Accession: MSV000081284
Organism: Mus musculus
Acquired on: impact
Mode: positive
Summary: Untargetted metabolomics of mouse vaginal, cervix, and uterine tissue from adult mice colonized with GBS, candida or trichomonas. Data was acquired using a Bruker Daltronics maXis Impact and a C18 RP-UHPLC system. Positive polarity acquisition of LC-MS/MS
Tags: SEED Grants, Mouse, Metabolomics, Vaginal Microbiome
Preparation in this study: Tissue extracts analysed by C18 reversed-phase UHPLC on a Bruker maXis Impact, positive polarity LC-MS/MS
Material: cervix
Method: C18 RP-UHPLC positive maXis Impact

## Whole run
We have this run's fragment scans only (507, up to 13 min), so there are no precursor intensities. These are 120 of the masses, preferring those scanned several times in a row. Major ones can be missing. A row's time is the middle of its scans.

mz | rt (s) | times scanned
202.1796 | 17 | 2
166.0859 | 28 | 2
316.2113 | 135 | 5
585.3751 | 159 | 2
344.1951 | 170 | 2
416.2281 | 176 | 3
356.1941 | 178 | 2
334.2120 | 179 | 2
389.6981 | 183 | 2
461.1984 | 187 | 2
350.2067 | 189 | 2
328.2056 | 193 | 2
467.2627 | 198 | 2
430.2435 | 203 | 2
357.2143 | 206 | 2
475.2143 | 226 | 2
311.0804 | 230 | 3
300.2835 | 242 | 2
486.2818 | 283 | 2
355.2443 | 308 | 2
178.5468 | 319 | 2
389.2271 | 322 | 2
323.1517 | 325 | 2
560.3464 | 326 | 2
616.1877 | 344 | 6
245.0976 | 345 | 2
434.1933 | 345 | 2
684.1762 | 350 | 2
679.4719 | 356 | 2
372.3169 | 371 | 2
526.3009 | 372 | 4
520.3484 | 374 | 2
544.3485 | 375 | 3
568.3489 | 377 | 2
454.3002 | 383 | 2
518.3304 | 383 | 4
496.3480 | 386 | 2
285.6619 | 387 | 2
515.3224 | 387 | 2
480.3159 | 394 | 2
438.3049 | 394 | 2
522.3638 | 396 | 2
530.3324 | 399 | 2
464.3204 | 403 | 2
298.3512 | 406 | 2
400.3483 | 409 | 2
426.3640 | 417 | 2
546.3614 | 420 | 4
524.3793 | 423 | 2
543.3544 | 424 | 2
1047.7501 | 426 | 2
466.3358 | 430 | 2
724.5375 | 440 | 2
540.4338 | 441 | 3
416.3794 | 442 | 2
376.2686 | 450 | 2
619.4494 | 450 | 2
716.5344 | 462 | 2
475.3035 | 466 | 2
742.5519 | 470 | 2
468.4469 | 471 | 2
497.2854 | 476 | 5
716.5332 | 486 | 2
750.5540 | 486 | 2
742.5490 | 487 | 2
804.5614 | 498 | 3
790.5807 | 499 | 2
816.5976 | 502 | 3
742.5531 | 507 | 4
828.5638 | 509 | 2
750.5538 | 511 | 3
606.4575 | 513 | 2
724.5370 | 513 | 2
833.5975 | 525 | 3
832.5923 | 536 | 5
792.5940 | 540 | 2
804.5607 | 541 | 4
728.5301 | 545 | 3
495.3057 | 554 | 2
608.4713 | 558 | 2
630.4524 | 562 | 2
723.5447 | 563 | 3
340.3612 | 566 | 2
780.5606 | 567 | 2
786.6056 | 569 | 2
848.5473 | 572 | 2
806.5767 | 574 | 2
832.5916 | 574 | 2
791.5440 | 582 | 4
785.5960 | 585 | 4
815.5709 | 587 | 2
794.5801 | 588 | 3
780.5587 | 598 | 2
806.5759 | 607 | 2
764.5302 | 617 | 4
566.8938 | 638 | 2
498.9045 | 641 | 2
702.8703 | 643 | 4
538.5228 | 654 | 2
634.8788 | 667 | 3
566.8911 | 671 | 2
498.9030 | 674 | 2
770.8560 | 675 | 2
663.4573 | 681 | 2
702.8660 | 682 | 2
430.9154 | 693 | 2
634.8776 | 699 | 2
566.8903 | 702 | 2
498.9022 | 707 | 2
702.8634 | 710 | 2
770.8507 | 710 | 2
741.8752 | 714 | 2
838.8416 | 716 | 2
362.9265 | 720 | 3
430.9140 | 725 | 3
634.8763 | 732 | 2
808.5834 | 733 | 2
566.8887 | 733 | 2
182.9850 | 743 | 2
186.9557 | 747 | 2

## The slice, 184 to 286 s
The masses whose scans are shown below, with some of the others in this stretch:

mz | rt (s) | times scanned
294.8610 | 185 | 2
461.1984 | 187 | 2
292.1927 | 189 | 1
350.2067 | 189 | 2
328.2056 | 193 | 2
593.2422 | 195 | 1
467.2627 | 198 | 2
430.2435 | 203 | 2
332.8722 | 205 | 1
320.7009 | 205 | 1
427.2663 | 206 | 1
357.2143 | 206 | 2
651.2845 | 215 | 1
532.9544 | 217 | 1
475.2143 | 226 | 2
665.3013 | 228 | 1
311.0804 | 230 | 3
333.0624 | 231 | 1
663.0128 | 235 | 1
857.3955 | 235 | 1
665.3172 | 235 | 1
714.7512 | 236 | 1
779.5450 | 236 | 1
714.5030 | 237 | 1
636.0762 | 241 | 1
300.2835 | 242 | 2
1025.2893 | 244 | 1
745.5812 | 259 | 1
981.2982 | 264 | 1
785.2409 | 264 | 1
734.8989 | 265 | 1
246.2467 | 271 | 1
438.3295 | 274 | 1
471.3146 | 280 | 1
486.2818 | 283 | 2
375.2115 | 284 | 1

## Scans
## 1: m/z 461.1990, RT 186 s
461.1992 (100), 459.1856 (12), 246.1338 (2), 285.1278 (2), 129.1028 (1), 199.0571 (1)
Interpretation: Tentative formulas, best first: C16H33N2O13+ 0.18. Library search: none.

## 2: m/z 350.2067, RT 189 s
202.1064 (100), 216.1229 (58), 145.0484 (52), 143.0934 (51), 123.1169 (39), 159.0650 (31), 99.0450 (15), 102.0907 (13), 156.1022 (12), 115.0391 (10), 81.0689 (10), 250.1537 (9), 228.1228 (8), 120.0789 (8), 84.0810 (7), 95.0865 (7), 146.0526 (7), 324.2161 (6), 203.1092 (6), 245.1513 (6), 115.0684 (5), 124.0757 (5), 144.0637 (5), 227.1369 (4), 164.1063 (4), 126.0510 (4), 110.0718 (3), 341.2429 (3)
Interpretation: Tentative composition C18H28N3O4+. This scan alone may not settle the call. (p = 0.74).
Possible structures for C18H27N3O4 [M+H]+ (probability):
Leu-Ala-Phe, CC(C)CC(N)C(=O)NC(C)C(=O)NC(Cc1ccccc1)C(=O)O (5%)
Phe-Ala-Ile, CCC(C)C(NC(=O)C(C)NC(=O)C(N)Cc1ccccc1)C(=O)O (5%)
Phe-Ile-Ala, CCC(C)C(NC(=O)C(N)Cc1ccccc1)C(=O)NC(C)C(=O)O (4%)
Ala-Phe-Leu, CC(C)CC(NC(=O)C(Cc1ccccc1)NC(=O)C(C)N)C(=O)O (3%)
Phe-Leu-Ala, CC(C)CC(NC(=O)C(N)Cc1ccccc1)C(=O)NC(C)C(=O)O (3%)
not listed (80%)
Peak formulas, by exact mass:
81.0689 = C6H9+
84.0810 = C5H10N+
95.0865 = C7H11+
99.0450 = C5H7O2+
102.0907 = C5H12NO+
115.0391 = C5H7O3+
123.1169 = C9H15+
124.0757 = C7H10NO+
156.1022 = C8H14NO2+
159.0650 = C7H11O4+
164.1063 = C10H14NO+
202.1064 = C9H16NO4+
216.1229 = C10H18NO4+
228.1228 = C11H18NO4+
245.1513 = C11H21N2O4+
250.1537 = C13H20N3O2+

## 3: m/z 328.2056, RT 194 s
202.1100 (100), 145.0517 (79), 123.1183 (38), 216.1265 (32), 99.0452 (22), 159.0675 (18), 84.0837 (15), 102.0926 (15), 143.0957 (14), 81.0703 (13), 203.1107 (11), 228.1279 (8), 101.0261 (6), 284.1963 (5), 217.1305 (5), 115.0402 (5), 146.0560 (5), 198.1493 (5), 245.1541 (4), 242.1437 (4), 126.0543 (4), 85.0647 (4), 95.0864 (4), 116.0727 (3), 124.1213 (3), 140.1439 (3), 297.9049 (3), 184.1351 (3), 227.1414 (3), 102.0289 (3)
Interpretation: Fragments with one fitting formula: 102.0926 C5H12NO+, 99.0452 C5H7O2+, 81.0703 C6H9+. No formula scored well. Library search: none.

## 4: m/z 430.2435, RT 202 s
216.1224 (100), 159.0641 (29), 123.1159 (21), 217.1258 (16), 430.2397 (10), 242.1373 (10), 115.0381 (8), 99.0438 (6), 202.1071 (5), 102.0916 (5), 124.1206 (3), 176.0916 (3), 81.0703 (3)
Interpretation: Likely COC(=O)CCC(=O)OCCN1C(C)(C)CC(OC(=O)CCC(=O)OC)CC1(C)C (C21H35NO8, [M+H]+). (p = 0.78). Likely class: Carboxylic acids and derivatives.
Possible structures for C21H35NO8 [M+H]+ (probability):
COC(=O)CCC(=O)OCCN1C(C)(C)CC(OC(=O)CCC(=O)OC)CC1(C)C (78%)
not listed (22%)
Peak formulas, by exact mass:
99.0438 = C5H7O2+
102.0916 = C5H12NO+
115.0381 = C5H7O3+ from *C(=O)CCC(=O)OC
123.1159 = C9H15+
202.1071 = C9H16NO4+
216.1224 = C10H18NO4+
430.2397 = C21H36NO8+ (precursor)

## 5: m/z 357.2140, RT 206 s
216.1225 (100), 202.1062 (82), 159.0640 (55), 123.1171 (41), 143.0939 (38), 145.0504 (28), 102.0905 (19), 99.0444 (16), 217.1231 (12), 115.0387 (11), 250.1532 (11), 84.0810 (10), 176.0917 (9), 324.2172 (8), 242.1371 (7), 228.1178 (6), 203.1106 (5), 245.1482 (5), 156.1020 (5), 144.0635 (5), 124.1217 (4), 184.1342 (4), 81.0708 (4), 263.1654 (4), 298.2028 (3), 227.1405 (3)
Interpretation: Likely magnesium adduct ion: MgC17H34N2O2Cl+. (p = 0.51)

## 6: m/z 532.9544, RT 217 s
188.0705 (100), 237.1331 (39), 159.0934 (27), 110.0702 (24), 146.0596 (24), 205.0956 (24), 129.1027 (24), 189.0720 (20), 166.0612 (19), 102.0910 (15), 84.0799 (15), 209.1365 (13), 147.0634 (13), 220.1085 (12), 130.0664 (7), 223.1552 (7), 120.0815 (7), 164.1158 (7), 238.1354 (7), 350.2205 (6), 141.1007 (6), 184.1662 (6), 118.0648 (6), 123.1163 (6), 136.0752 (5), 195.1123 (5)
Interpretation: Fragments with one fitting formula: 130.0664 C9H8N+, 120.0815 C8H10N+, 118.0648 C8H8N+, 84.0799 C5H10N+. No formula scored well. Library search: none.

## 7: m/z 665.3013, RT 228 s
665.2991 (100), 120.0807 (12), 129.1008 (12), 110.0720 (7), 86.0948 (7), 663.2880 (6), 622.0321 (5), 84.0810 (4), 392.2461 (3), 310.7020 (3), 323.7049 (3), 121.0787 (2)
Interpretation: Fragments with one fitting formula: 120.0807 C8H10N+, 84.0810 C5H10N+. No formula scored well. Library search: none.

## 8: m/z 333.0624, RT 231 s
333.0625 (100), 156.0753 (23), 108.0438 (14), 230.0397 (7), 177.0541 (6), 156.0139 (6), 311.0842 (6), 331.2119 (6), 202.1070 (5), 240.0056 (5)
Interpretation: Composition C12H14N4NaO4S+; not identified further.

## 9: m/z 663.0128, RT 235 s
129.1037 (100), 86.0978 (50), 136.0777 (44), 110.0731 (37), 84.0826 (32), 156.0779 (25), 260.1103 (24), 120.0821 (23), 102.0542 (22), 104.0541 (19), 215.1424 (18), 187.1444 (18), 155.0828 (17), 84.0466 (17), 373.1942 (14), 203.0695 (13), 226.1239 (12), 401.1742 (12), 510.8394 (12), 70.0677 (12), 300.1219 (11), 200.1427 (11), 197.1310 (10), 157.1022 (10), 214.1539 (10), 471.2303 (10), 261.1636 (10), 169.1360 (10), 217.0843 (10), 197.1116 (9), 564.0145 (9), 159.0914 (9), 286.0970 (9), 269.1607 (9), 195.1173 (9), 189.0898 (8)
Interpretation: Fragments with one fitting formula: 159.0914 C10H11N2+, 157.1022 C12H13+, 120.0821 C8H10N+, 102.0542 C4H8NO2+. No formula scored well. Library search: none.

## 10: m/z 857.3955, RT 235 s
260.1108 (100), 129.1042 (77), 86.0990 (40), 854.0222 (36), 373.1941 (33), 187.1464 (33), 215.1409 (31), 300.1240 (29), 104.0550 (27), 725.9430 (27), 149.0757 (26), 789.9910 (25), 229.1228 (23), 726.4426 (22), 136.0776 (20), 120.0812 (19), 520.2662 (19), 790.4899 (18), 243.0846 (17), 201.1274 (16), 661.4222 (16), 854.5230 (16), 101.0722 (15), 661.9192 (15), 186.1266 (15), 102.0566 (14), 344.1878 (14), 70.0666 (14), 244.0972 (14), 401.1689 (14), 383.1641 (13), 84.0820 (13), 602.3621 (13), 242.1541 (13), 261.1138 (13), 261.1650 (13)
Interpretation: Fragments with one fitting formula: 120.0812 C8H10N+, 101.0722 C4H9N2O+, 84.0820 C5H10N+. No formula scored well. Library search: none.

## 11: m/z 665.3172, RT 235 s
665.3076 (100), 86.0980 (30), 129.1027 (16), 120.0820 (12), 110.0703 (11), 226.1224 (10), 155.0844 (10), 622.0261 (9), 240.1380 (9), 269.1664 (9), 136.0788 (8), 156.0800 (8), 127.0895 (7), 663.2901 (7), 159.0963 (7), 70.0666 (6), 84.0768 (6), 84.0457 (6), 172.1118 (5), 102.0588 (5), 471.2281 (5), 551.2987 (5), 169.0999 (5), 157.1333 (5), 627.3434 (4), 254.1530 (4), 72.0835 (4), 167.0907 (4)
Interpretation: Fragments with one fitting formula: 172.1118 C12H14N+, 120.0820 C8H10N+. No formula scored well. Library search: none.

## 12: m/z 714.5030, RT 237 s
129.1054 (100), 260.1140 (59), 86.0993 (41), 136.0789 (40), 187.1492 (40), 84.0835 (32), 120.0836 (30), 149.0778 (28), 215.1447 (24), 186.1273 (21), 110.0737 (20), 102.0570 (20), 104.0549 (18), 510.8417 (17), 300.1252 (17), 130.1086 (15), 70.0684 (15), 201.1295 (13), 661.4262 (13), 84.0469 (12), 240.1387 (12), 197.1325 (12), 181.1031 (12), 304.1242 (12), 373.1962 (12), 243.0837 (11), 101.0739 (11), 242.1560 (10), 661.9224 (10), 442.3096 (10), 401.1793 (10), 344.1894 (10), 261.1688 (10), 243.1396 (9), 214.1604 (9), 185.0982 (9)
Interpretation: Tentative composition C39H73NO8P+. This spectrum alone may not be enough to confirm it. Much of the strong signal is not assigned to this ion.

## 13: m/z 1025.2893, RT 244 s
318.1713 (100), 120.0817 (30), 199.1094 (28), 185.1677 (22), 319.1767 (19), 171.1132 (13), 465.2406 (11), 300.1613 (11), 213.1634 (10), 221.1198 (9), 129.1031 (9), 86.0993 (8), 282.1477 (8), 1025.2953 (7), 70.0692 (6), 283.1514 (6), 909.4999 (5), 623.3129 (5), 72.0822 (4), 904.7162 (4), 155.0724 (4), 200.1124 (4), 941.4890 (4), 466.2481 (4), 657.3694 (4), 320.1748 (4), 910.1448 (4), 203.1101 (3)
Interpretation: Fragments with one fitting formula: 129.1031 C6H13N2O+, 120.0817 C8H10N+. No formula scored well. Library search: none.

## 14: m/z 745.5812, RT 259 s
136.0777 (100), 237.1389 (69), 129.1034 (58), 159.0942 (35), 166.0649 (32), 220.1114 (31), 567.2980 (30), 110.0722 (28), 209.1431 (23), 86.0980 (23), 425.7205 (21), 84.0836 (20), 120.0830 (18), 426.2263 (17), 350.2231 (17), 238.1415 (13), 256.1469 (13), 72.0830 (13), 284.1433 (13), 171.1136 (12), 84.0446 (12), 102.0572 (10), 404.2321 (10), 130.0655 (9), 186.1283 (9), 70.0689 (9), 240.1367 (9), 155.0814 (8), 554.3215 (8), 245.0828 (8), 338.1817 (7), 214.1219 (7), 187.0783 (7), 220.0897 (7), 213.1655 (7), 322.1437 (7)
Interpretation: Fragments with one fitting formula: 130.0655 C9H8N+, 129.1034 C6H13N2O+, 84.0446 C4H6NO+. No formula scored well. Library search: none.

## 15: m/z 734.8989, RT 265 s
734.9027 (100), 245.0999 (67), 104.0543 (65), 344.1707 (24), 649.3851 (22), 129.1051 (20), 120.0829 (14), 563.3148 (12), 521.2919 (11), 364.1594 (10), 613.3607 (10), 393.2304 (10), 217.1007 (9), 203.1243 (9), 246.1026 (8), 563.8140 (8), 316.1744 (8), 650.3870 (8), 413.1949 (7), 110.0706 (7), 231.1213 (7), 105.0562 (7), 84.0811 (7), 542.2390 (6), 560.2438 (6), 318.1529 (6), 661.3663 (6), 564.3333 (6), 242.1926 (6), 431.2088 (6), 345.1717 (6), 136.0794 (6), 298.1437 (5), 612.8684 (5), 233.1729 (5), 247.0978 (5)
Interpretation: Fragments with one fitting formula: 84.0811 C5H10N+. No formula scored well. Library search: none.

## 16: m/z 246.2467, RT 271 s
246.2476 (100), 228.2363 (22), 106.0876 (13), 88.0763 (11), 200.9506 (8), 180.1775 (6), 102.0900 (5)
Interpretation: Neutral losses: H2O to 228.2363. No formula scored well. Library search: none.

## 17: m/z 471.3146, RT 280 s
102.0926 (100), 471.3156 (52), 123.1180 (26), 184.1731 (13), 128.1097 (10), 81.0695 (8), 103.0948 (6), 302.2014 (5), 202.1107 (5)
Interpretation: Fragments with one fitting formula: 123.1180 C9H15+, 102.0926 C5H12NO+, 81.0695 C6H9+. No formula scored well. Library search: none.

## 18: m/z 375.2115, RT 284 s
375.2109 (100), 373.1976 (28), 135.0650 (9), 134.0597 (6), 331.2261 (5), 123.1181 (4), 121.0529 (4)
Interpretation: Fragments with one fitting formula: 123.1181 C9H15+. Tentative formulas, best first: C17H31N2O7+ 0.14. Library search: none.

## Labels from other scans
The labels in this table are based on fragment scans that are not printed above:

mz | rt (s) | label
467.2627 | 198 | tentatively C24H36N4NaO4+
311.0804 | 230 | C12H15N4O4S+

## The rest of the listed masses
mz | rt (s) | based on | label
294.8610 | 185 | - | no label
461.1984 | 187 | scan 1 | no label
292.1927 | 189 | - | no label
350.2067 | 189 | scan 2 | tentatively C18H28N3O4+
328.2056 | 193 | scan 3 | no label
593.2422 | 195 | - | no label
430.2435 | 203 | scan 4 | likely COC(=O)CCC(=O)OCCN1C(C)(C)CC(OC(=O)CCC(=O)OC)CC1(C)C, C21H35NO8 [M+H]+, usually a lab contaminant
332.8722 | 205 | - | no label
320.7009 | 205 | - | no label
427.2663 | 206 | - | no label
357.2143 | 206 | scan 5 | probably a magnesium adduct ion
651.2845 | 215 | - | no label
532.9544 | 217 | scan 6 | no label
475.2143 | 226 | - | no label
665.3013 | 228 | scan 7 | no label
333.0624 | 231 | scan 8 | probably C12H14N4NaO4S+
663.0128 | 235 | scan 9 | no label
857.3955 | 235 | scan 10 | no label
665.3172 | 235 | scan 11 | no label
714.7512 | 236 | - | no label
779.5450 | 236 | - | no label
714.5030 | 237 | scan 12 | tentatively C39H73NO8P+ (the spectrum may be mixed)
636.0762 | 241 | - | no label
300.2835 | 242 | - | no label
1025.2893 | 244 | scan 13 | no label
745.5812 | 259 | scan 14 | no label
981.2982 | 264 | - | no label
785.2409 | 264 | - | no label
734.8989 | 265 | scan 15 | no label
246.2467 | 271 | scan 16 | no label
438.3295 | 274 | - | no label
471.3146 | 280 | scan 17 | no label
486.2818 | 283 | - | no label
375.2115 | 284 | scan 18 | no label